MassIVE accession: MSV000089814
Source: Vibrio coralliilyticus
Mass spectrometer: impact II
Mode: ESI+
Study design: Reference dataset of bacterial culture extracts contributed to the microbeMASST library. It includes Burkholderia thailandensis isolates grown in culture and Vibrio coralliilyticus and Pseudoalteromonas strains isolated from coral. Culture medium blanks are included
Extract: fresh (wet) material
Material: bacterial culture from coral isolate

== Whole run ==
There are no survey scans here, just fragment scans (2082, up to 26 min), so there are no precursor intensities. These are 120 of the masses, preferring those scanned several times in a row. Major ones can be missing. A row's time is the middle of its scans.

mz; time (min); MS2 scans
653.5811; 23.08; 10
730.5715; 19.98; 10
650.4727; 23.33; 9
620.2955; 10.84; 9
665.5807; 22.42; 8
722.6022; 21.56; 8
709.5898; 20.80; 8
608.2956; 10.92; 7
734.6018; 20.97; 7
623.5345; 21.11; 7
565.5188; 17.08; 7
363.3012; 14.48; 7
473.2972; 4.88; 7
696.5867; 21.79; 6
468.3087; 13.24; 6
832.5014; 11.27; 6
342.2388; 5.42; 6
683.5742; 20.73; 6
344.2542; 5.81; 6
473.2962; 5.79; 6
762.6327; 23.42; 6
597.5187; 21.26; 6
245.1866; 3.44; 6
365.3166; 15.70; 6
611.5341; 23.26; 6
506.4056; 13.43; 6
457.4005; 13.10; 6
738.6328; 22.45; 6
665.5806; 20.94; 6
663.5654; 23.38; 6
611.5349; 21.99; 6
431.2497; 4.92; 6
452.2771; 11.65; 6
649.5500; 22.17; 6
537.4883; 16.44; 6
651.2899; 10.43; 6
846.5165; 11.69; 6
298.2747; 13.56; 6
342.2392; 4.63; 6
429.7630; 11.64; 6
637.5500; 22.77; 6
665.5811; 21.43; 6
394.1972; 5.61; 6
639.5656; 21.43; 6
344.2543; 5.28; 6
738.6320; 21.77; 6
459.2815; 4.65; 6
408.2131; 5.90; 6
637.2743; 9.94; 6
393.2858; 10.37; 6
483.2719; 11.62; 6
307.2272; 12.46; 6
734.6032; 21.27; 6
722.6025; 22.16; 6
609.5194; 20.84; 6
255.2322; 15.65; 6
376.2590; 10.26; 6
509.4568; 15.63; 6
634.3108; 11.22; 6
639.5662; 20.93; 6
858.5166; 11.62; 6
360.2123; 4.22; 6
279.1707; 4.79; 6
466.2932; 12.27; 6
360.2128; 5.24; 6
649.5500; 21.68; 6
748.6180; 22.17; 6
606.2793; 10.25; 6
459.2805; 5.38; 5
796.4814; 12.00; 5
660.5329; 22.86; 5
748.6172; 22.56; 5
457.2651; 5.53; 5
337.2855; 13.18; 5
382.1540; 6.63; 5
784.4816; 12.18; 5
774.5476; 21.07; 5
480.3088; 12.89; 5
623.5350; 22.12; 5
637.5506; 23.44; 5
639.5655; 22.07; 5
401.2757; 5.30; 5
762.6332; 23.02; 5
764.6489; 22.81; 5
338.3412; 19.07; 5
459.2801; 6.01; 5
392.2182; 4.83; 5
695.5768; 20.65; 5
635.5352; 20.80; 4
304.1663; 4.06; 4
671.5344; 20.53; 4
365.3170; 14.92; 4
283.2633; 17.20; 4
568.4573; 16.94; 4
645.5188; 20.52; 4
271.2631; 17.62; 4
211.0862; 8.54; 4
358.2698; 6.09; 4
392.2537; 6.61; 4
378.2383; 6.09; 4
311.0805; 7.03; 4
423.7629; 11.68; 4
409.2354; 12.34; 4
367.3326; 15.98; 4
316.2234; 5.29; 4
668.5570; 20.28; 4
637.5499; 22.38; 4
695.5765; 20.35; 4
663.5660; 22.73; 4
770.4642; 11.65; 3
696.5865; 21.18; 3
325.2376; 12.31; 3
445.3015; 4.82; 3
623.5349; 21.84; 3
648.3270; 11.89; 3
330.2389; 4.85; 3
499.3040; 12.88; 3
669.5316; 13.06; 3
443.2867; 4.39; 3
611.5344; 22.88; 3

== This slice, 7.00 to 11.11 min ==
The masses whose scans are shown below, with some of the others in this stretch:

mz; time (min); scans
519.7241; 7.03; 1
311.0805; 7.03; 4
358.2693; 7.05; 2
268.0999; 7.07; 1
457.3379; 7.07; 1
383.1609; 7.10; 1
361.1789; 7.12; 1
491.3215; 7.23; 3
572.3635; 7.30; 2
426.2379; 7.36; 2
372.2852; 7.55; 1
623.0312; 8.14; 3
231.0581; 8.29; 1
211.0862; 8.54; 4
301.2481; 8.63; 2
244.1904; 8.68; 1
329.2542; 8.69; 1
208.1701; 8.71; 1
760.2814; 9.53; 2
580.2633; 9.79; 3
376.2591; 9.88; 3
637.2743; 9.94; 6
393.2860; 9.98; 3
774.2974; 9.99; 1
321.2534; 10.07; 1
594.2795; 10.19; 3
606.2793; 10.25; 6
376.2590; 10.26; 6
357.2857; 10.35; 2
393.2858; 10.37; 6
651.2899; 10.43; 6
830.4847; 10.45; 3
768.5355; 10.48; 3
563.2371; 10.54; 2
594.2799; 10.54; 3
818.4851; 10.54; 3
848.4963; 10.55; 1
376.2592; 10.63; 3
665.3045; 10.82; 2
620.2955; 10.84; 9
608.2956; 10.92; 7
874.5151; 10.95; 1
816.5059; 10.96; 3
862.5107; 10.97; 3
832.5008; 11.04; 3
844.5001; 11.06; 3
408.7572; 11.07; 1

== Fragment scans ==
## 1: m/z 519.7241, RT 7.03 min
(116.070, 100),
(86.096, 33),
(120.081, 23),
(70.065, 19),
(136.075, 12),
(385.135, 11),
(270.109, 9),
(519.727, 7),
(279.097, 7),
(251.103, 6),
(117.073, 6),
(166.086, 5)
Low-mass fragments fit 120.081 C8H10N+, 116.070 C5H10NO2+, 86.096 C5H12N+, 70.065 C4H8N+. Possible markers: 120.081 (phenylalanine immonium), 86.096 (leucine or isoleucine immonium), 70.065 (proline immonium).

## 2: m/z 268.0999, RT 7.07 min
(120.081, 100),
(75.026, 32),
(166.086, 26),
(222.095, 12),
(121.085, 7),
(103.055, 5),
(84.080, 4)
Likely formula C13H17NO3S ([M+H]+, ion C13H18NO3S+). Class: Carboxylic acids and derivatives.
Peak assignments:
  222.095 = C12H16NOS+
  166.086 = C9H12NO2+
  120.081 = C8H10N+
  103.055 = C8H7+
  75.026 = C3H7S+
Chance of each structure for C13H17NO3S [M+H]+:
  CC(CS)C(=O)NC(Cc1ccccc1)C(=O)O, p=0.21
  other, p=0.79

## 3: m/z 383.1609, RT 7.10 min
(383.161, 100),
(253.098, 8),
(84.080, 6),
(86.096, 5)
Likely formula C16H28N2O5S ([M+Na]+, ion C16H28N2NaO5S+). Class: Fatty Acyls. Another ion of the same compound would help confirm this.
Peak assignments:
  383.161 = C16H28N2NaO5S+ (precursor)
  253.098 = C10H18N2NaO2S+
  86.096 = C5H12N+
  84.080 = C5H10N+

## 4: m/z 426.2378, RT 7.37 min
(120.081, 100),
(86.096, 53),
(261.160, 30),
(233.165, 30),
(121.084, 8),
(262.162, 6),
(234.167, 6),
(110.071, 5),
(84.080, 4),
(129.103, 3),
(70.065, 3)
Likely formula C24H31N3O4 ([M+H]+, ion C24H32N3O4+). Class: Polypeptides.
Peak assignments:
  261.160 = C15H21N2O2+
  233.165 = C14H21N2O+
  120.081 = C8H10N+
  110.071 = C5H8N3+
  86.096 = C5H12N+
  84.080 = C5H10N+
Chance of each structure for C24H31N3O4 [M+H]+:
  Phe-Leu-Phe, CC(C)CC(NC(=O)C(N)Cc1ccccc1)C(=O)NC(Cc1ccccc1)C(=O)O, p=0.25
  Leu-Phe-Phe, CC(C)CC(N)C(=O)NC(Cc1ccccc1)C(=O)NC(Cc1ccccc1)C(=O)O, p=0.14
  Phe-Phe-Leu, CC(C)CC(NC(=O)C(Cc1ccccc1)NC(=O)C(N)Cc1ccccc1)C(=O)O, p=0.04
  Phe-Ile-Phe, CCC(C)C(NC(=O)C(N)Cc1ccccc1)C(=O)NC(Cc1ccccc1)C(=O)O, p=0.03
  other, p=0.54

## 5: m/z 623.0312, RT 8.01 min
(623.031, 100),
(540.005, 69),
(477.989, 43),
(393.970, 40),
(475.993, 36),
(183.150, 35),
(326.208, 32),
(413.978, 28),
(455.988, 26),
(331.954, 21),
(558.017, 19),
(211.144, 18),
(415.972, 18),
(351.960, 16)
Unknown.

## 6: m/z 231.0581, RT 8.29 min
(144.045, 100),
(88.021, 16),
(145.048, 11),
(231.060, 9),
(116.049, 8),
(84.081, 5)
Tentatively 3-(4,5-dihydro-1,3-thiazole-2-carbonyl)-1H-indole, O=C(C1=NCCS1)c1c[nH]c2ccccc12 (C12H10N2OS, [M+H]+). Class: Indoles and derivatives.
Peak assignments:
  231.060 = C12H11N2OS+ (precursor)
  144.045 = C9H6NO+
  116.049 = C8H6N+
  88.021 = C3H6NS+
Chance of each structure for C12H10N2OS [M+H]+:
  3-(4,5-dihydro-1,3-thiazole-2-carbonyl)-1H-indole, O=C(C1=NCCS1)c1c[nH]c2ccccc12, p=0.56
  other, p=0.44

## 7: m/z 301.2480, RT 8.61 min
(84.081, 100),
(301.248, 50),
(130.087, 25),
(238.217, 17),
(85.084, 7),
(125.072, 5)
Tentatively Lys-C10:0, CCCCCCCCCC(=O)NC(CCCCN)C(=O)O (C16H32N2O3, [M+H]+).
Peak assignments:
  301.248 = C16H33N2O3+ (precursor)
  238.217 = C15H28NO+
  130.087 = C6H12NO2+
  125.072 = C6H9N2O+
  84.081 = C5H10N+
Chance of each structure for C16H32N2O3 [M+H]+:
  Lys-C10:0, CCCCCCCCCC(=O)NC(CCCCN)C(=O)O, p=0.50
  C10:0 N-Acyl Lysine, CCCCCCCCCC(=O)NCCCCC(N)C(=O)O, p=0.04
  other, p=0.46

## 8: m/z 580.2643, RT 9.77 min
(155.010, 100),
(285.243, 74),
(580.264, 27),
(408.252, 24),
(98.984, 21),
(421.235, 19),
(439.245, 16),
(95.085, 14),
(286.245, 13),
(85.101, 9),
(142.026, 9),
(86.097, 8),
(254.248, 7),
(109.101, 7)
Likely formula C22H47NO12P2 ([M+H]+, ion C22H48NO12P2+). Class: Glycerophospholipids.
Peak assignments:
  580.264 = C22H48NO12P2+ (precursor)
  439.245 = C20H40O8P+
  421.235 = C20H38O7P+
  408.252 = C19H39NO6P+
  285.243 = C17H33O3+
  254.248 = C16H32NO+
  155.010 = C3H8O5P+
  142.026 = C2H9NO4P+
  109.101 = C8H13+
  98.984 = H4O4P+
  95.085 = C7H11+
  86.097 = C5H12N+
  85.101 = C6H13+
Chance of each structure for C22H47NO12P2 [M+H]+:
  CCCCCCCCCCCCCC(=O)OCC(O)COP(=O)(O)OCC(O)COP(=O)(O)OCCN (in silico), p=0.17
  CCCCCCCCCCCCCC(=O)OC(COP(=O)(O)OCCN)COP(=O)(O)OCC(O)CO (in silico), p=0.06
  other, p=0.77

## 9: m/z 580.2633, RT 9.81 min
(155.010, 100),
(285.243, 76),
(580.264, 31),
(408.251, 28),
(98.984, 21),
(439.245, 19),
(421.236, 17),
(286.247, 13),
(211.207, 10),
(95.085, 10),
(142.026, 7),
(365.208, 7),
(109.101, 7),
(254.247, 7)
Likely formula C22H47NO12P2 ([M+H]+, ion C22H48NO12P2+). Class: Glycerophospholipids.
Peak assignments:
  580.264 = C22H48NO12P2+ (precursor)
  439.245 = C20H40O8P+
  421.236 = C20H38O7P+
  408.251 = C19H39NO6P+
  365.208 = C17H34O6P+
  285.243 = C17H33O3+
  254.247 = C16H32NO+
  211.207 = C14H27O+
  155.010 = C3H8O5P+
  142.026 = C2H9NO4P+
  109.101 = C8H13+
  98.984 = H4O4P+
  95.085 = C7H11+
Chance of each structure for C22H47NO12P2 [M+H]+:
  CCCCCCCCCCCCCC(=O)OCC(O)COP(=O)(O)OCC(O)COP(=O)(O)OCCN (in silico), p=0.17
  CCCCCCCCCCCCCC(=O)OC(COP(=O)(O)OCCN)COP(=O)(O)OCC(O)CO (in silico), p=0.06
  other, p=0.77

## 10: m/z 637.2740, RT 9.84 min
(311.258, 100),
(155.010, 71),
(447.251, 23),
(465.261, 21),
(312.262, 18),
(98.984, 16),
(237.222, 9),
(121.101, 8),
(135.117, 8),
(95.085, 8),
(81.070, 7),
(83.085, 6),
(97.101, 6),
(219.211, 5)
Low-mass fragments fit 135.117 C10H15+, 121.101 C9H13+, 97.101 C7H13+, 95.085 C7H11+, 83.085 C6H11+, 81.070 C6H9+.

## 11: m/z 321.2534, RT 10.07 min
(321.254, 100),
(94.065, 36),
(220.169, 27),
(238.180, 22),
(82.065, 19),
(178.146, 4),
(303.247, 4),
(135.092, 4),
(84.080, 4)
Best ion formula, uncertain: C19H33N2O2+.
Peak assignments:
  321.254 = C19H33N2O2+ (precursor)
  238.180 = C14H24NO2+
  220.169 = C14H22NO+
  178.146 = C11H18N2+•
  135.092 = C8H11N2+
  94.065 = C6H8N+
  84.080 = C5H10N+
  82.065 = C5H8N+

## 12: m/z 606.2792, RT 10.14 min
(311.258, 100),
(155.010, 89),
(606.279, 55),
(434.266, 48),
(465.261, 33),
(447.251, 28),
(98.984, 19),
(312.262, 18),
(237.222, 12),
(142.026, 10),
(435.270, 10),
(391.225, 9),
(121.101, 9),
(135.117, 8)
Mass differences fit C2H8NO4P to 465.261. Low-mass fragments fit 135.117 C10H15+, 121.101 C9H13+.

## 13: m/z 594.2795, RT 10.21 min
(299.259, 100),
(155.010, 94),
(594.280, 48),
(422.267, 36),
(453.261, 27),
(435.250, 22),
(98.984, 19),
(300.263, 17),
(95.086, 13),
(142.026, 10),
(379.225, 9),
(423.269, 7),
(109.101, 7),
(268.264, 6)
Mass differences fit C2H8NO4P to 453.261. Low-mass fragments fit 109.101 C8H13+, 95.086 C7H11+.

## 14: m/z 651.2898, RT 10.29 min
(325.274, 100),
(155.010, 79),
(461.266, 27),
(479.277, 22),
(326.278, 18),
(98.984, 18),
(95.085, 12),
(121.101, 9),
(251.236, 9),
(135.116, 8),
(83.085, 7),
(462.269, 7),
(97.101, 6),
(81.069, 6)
Likely formula C26H52O14P2 ([M+H]+, ion C26H53O14P2+).
Peak assignments:
  479.277 = C23H44O8P+
  461.266 = C23H42O7P+
  325.274 = C20H37O3+
  251.236 = C17H31O+
  155.010 = C3H8O5P+
  135.116 = C10H15+
  121.101 = C9H13+
  98.984 = H4O4P+
  97.101 = C7H13+
  95.085 = C7H11+
  83.085 = C6H11+
  81.069 = C6H9+
Chance of each structure for C26H52O14P2 [M+H]+:
  CCCCCCCC=CCCCCCCCC(=O)OCC(O)COP(=O)(O)OCC(O)COP(=O)(O)OCC(O)CO (in silico), p=0.19
  other, p=0.81

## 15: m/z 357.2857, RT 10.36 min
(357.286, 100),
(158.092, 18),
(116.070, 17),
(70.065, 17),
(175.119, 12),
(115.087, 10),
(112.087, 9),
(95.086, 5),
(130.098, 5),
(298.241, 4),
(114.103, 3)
Formula C18H36N4O3, ion [M+H]+. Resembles Arg-C12:0 (CCCCCCCCCCCC(=O)NC(CCCN=C(N)N)C(=O)O) but not peak for peak; possibly an isomer. Chain isomers are possible.
Peak assignments:
  357.286 = C18H37N4O3+ (precursor)
  175.119 = C6H15N4O2+
  158.092 = C6H12N3O2+
  130.098 = C5H12N3O+
  116.070 = C5H10NO2+
  115.087 = C5H11N2O+
  114.103 = C5H12N3+
  112.087 = C5H10N3+
  95.086 = C7H11+
  70.065 = C4H8N+

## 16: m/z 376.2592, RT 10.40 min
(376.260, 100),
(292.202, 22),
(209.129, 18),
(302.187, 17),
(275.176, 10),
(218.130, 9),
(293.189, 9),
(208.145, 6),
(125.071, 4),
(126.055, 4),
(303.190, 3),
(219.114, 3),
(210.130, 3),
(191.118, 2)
Likely CC(C)(C)C(=O)Nc1cc(NC(=O)C(C)(C)C)cc(NC(=O)C(C)(C)C)c1 (C21H33N3O3, [M+H]+).
Peak assignments:
  376.260 = C21H34N3O3+ (precursor)
  302.187 = C17H24N3O2+
  292.202 = C16H26N3O2+ from *Nc1cc(NC(=O)C(C)(C)C)cc(NC(=O)C(C)(C)C)c1
  275.176 = C16H23N2O2+ from *c1cc(NC(=O)C(C)(C)C)cc(NC(=O)C(C)(C)C)c1
  219.114 = C12H15N2O2+
  218.130 = C12H16N3O+
  209.129 = C11H17N2O2+
  208.145 = C11H18N3O+
  191.118 = C11H15N2O+
  126.055 = C6H8NO2+
  125.071 = C6H9N2O+
Chance of each structure for C21H33N3O3 [M+H]+:
  CC(C)(C)C(=O)Nc1cc(NC(=O)C(C)(C)C)cc(NC(=O)C(C)(C)C)c1, p=0.71
  other, p=0.29

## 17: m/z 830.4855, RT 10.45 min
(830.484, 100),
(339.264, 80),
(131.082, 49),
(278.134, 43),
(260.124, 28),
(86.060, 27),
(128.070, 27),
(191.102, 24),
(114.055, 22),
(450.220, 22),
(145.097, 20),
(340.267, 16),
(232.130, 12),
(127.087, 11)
Likely Amphibactin S, CCCCCCC=CCCCCCC(=O)NC(CCCN(O)C(C)=O)C(=O)NC(CCCN(O)C(C)=O)C(=O)NC(CO)C(=O)NC(CCCN(O)C(C)=O)C(=O)O or a close isomer (C38H67N7O13, [M+H]+). Class: Carboxylic acids and derivatives.
Peak assignments:
  830.484 = C38H68N7O13+ (precursor)
  339.264 = C19H35N2O3+
  191.102 = C7H15N2O4+
  145.097 = C6H13N2O2+
  131.082 = C5H11N2O2+
  128.070 = C6H10NO2+
  127.087 = C6H11N2O+
  114.055 = C5H8NO2+
  86.060 = C4H8NO+

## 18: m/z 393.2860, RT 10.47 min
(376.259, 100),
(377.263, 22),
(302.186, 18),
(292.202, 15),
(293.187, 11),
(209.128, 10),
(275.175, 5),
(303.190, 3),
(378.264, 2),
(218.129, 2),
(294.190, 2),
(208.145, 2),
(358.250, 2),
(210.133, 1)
Composition C21H37N4O3+; not identified further. Class: Benzene and substituted derivatives.
Peak assignments:
  376.259 = C21H34N3O3+
  302.186 = C19H26O3+•
  293.187 = C16H25N2O3+
  292.202 = C16H26N3O2+
  275.175 = C16H23N2O2+
  209.128 = C11H17N2O2+

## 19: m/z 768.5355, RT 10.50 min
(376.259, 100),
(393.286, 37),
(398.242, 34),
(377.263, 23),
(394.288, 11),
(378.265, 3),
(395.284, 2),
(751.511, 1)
Best ion formula, uncertain: C42H70N7O6+. Another ion of the same compound would help confirm this.
Peak assignments:
  393.286 = C21H37N4O3+
  376.259 = C21H34N3O3+

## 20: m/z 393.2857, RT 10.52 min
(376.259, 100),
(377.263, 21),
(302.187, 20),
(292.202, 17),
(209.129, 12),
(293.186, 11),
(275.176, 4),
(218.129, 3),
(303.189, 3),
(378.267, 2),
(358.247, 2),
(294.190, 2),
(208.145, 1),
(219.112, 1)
Composition C21H37N4O3+; not identified further.
Peak assignments:
  376.259 = C21H34N3O3+
  302.187 = C19H26O3+•
  293.186 = C16H25N2O3+
  292.202 = C16H26N3O2+
  209.129 = C11H17N2O2+

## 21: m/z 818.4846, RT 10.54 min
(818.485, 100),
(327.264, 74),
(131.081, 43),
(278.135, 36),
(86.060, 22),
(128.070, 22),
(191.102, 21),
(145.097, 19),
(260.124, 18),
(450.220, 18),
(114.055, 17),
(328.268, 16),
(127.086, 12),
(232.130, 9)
Likely formula C37H67N7O13 ([M+H]+, ion C37H68N7O13+). Class: Carboxylic acids and derivatives.
Peak assignments:
  818.485 = C37H68N7O13+ (precursor)
  327.264 = C18H35N2O3+
  191.102 = C7H15N2O4+
  145.097 = C6H13N2O2+
  131.081 = C5H11N2O2+
  128.070 = C6H10NO2+
  127.086 = C6H11N2O+
  114.055 = C5H8NO2+
  86.060 = C4H8NO+
Chance of each structure for C37H67N7O13 [M+H]+:
  CC(=O)N(O)CCCC(NC(=O)C(CO)NC(=O)C(CCCN(O)C(C)=O)NC(=O)C(CCCN(O)C(C)=O)NC(=O)CCCCCCCCCC(C)C)C(=O)O (in silico), p=0.11
  CCCCCCCCCCCCC(=O)NC(CCCN(O)C(C)=O)C(=O)NC(CCCN(O)C(C)=O)C(=O)NC(CO)C(=O)NC(CCCN(O)C(C)=O)C(=O)O (in silico), p=0.06
  CCC(C)CCCCCCCCC(=O)NC(CCCN(O)C(C)=O)C(=O)NC(CCCN(O)C(C)=O)C(=O)NC(CO)C(=O)NC(CCCN(O)C(C)=O)C(=O)O (in silico), p=0.03
  other, p=0.80

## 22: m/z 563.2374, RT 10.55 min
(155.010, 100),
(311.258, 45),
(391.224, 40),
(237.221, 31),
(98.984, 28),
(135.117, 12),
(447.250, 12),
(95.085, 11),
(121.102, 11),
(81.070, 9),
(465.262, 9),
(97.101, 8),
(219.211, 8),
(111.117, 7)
Low-mass fragments fit 135.117 C10H15+, 121.102 C9H13+, 111.117 C8H15+, 97.101 C7H13+, 81.070 C6H9+.

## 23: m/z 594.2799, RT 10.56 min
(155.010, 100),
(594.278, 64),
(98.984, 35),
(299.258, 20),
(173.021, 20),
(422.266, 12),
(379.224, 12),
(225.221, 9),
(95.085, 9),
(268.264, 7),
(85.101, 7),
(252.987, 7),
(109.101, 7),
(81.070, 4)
Low-mass fragments fit 95.085 C7H11+, 85.101 C6H13+.

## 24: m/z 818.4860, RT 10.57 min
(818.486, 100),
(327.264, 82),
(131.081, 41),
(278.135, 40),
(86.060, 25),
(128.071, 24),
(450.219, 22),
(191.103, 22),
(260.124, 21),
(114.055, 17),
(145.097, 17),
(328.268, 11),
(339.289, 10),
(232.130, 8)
Likely formula C37H67N7O13 ([M+H]+, ion C37H68N7O13+).
Peak assignments:
  818.486 = C37H68N7O13+ (precursor)
  327.264 = C18H35N2O3+
  145.097 = C6H13N2O2+
  131.081 = C5H11N2O2+
  128.071 = C6H10NO2+
  114.055 = C5H8NO2+
  86.060 = C4H8NO+
Chance of each structure for C37H67N7O13 [M+H]+:
  CC(=O)N(O)CCCC(NC(=O)C(CO)NC(=O)C(CCCN(O)C(C)=O)NC(=O)C(CCCN(O)C(C)=O)NC(=O)CCCCCCCCCC(C)C)C(=O)O (in silico), p=0.11
  CCCCCCCCCCCCC(=O)NC(CCCN(O)C(C)=O)C(=O)NC(CCCN(O)C(C)=O)C(=O)NC(CO)C(=O)NC(CCCN(O)C(C)=O)C(=O)O (in silico), p=0.06
  CCC(C)CCCCCCCCC(=O)NC(CCCN(O)C(C)=O)C(=O)NC(CCCN(O)C(C)=O)C(=O)NC(CO)C(=O)NC(CCCN(O)C(C)=O)C(=O)O (in silico), p=0.03
  other, p=0.80

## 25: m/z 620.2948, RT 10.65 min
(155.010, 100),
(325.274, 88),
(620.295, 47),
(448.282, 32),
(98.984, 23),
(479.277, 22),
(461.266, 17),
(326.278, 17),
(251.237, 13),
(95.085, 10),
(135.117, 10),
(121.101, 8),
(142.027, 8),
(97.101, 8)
Mass differences fit C2H8NO4P to 479.277. Low-mass fragments fit 135.117 C10H15+, 121.101 C9H13+, 97.101 C7H13+, 95.085 C7H11+.

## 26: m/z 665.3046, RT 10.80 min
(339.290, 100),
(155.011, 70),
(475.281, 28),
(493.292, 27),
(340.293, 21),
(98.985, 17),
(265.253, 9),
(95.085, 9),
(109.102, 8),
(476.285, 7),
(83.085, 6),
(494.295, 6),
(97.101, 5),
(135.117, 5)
Low-mass fragments fit 135.117 C10H15+, 109.102 C8H13+, 97.101 C7H13+, 95.085 C7H11+, 83.085 C6H11+.

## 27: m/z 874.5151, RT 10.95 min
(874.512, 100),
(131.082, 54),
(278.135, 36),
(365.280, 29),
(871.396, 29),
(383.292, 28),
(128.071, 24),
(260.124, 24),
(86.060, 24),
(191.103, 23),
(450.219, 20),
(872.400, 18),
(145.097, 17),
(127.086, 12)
Best ion formula, uncertain: C40H72N7O14+.
Peak assignments:
  874.512 = C40H72N7O14+ (precursor)
  365.280 = C21H37N2O3+
  145.097 = C6H13N2O2+
  131.082 = C5H11N2O2+
  128.071 = C6H10NO2+
  127.086 = C6H11N2O+
  86.060 = C4H8NO+
Chance of each structure for C40H71N7O14 [M+H]+:
  CCCCCCC=CCCCCCC(O)CC(=O)NC(CCCN(O)C(C)=O)C(=O)NC(CCCN(O)C(C)=O)C(=O)NC(CO)C(=O)NC(CCCN(O)C(C)=O)C(=O)O (in silico), p=0.12
  other, p=0.88

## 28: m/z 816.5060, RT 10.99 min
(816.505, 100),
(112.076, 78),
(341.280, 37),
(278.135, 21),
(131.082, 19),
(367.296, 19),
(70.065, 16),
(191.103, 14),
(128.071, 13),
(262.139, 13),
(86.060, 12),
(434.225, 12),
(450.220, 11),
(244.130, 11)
Likely formula C38H69N7O12 ([M+H]+, ion C38H70N7O12+). Class: Carboxylic acids and derivatives.
Peak assignments:
  816.505 = C38H70N7O12+ (precursor)
  450.220 = C17H32N5O9+
  367.296 = C21H39N2O3+
  341.280 = C19H37N2O3+
  131.082 = C5H11N2O2+
  128.071 = C6H10NO2+
  112.076 = C6H10NO+
  86.060 = C4H8NO+
  70.065 = C4H8N+

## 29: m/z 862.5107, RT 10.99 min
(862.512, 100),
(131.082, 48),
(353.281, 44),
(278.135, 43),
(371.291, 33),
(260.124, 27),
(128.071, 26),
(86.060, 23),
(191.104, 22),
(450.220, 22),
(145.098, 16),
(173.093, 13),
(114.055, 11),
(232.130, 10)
Best ion formula, uncertain: C39H72N7O14+.
Peak assignments:
  862.512 = C39H72N7O14+ (precursor)
  353.281 = C20H37N2O3+
  173.093 = C7H13N2O3+
  145.098 = C6H13N2O2+
  131.082 = C5H11N2O2+
  128.071 = C6H10NO2+
  114.055 = C5H8NO2+
  86.060 = C4H8NO+

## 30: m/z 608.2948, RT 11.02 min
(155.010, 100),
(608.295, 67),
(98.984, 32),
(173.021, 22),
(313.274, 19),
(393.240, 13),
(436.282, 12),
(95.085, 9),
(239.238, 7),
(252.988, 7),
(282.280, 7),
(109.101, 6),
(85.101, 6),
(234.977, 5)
Low-mass fragments fit 109.101 C8H13+, 95.085 C7H11+, 85.101 C6H13+.

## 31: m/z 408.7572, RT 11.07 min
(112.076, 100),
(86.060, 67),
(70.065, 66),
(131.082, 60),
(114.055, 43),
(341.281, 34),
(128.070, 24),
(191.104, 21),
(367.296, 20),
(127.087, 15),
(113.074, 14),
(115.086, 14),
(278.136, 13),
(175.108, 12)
Low-mass fragments fit 115.086 C5H11N2O+, 114.055 C5H8NO2+, 86.060 C4H8NO+, 70.065 C4H8N+. Possible markers: 70.065 (proline immonium).

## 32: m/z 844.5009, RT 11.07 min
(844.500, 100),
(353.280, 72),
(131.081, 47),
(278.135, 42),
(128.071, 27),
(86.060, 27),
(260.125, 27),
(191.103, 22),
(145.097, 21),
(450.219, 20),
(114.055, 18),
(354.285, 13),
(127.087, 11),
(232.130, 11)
Likely formula C39H69N7O13 ([M+H]+, ion C39H70N7O13+). Class: Carboxylic acids and derivatives.
Peak assignments:
  844.500 = C39H70N7O13+ (precursor)
  353.280 = C20H37N2O3+
  145.097 = C6H13N2O2+
  131.081 = C5H11N2O2+
  128.071 = C6H10NO2+
  127.087 = C6H11N2O+
  114.055 = C5H8NO2+
  86.060 = C4H8NO+
Chance of each structure for C39H69N7O13 [M+H]+:
  CCCCCC=CCCCCCCCC(=O)NC(CCCN(O)C(C)=O)C(=O)NC(CCCN(O)C(C)=O)C(=O)NC(CO)C(=O)NC(CCCN(O)C(C)=O)C(=O)O (in silico), p=0.17
  other, p=0.83

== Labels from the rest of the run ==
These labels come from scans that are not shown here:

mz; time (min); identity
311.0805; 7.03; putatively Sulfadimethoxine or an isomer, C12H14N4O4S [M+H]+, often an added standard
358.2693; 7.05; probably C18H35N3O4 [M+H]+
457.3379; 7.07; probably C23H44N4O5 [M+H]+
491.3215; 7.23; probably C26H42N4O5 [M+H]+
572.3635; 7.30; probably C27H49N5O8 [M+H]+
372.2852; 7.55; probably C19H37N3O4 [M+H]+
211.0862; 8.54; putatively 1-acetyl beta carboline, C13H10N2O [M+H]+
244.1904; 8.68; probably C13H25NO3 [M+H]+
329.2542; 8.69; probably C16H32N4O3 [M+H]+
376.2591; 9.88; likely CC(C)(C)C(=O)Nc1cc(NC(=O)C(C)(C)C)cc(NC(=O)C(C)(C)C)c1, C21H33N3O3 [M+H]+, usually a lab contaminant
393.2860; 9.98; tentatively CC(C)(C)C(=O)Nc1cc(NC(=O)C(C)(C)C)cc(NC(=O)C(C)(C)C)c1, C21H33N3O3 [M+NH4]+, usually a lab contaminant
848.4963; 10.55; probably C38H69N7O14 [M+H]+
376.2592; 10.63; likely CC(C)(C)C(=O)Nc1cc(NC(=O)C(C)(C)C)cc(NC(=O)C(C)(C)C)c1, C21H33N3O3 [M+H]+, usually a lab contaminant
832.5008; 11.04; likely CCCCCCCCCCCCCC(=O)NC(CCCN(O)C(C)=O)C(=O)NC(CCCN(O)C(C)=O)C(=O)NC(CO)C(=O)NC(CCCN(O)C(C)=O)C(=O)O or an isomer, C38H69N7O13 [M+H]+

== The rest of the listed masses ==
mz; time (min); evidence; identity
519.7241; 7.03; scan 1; unknown
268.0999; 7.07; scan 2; probably C13H17NO3S [M+H]+
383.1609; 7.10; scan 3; probably C16H28N2O5S [M+Na]+
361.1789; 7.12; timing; probably [M+H]+ of the molecule that gives 383.1609 (C16H28N2O5S)
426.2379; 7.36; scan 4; probably C24H31N3O4 [M+H]+
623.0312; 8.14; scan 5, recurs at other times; unknown (perhaps background, or a peak's tail)
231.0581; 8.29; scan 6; tentatively 3-(4,5-dihydro-1,3-thiazole-2-carbonyl)-1H-indole, C12H10N2OS [M+H]+
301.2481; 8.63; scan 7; tentatively Lys-C10:0, C16H32N2O3 [M+H]+
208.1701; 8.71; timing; probably [M+H-2H2O]+ of the molecule that gives 244.1904 (C13H25NO3)
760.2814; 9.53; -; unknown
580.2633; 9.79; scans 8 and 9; probably C22H47NO12P2 [M+H]+
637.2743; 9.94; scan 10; unknown
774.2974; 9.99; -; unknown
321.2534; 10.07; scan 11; tentatively C19H33N2O2+
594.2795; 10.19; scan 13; unknown
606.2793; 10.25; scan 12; unknown
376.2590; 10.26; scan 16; likely CC(C)(C)C(=O)Nc1cc(NC(=O)C(C)(C)C)cc(NC(=O)C(C)(C)C)c1, C21H33N3O3 [M+H]+, usually a lab contaminant
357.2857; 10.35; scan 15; tentatively Arg-C12:0 or an isomer, C18H36N4O3 [M+H]+
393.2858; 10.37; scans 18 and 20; C21H37N4O3+
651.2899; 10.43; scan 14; probably C26H52O14P2 [M+H]+
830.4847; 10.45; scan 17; likely Amphibactin S or an isomer, C38H67N7O13 [M+H]+
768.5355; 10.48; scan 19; tentatively C42H70N7O6+
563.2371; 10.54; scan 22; unknown
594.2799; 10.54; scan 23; unknown
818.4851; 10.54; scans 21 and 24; probably C37H67N7O13 [M+H]+
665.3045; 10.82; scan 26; unknown
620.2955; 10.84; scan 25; unknown
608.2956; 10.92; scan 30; unknown
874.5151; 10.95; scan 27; tentatively C40H72N7O14+
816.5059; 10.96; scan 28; probably C38H69N7O12 [M+H]+
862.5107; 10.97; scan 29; tentatively C39H72N7O14+
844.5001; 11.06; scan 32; probably C39H69N7O13 [M+H]+
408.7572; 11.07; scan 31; unknown

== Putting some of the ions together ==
- At 7.10 min, 2 masses probably come from one molecule, C16H28N2O5S: 383.1609 [M+Na]+ and 361.1789 [M+H]+.
- At 8.68 min, 2 masses probably come from one molecule, C13H25NO3: 244.1904 [M+H]+ and 208.1701 [M+H-2H2O]+.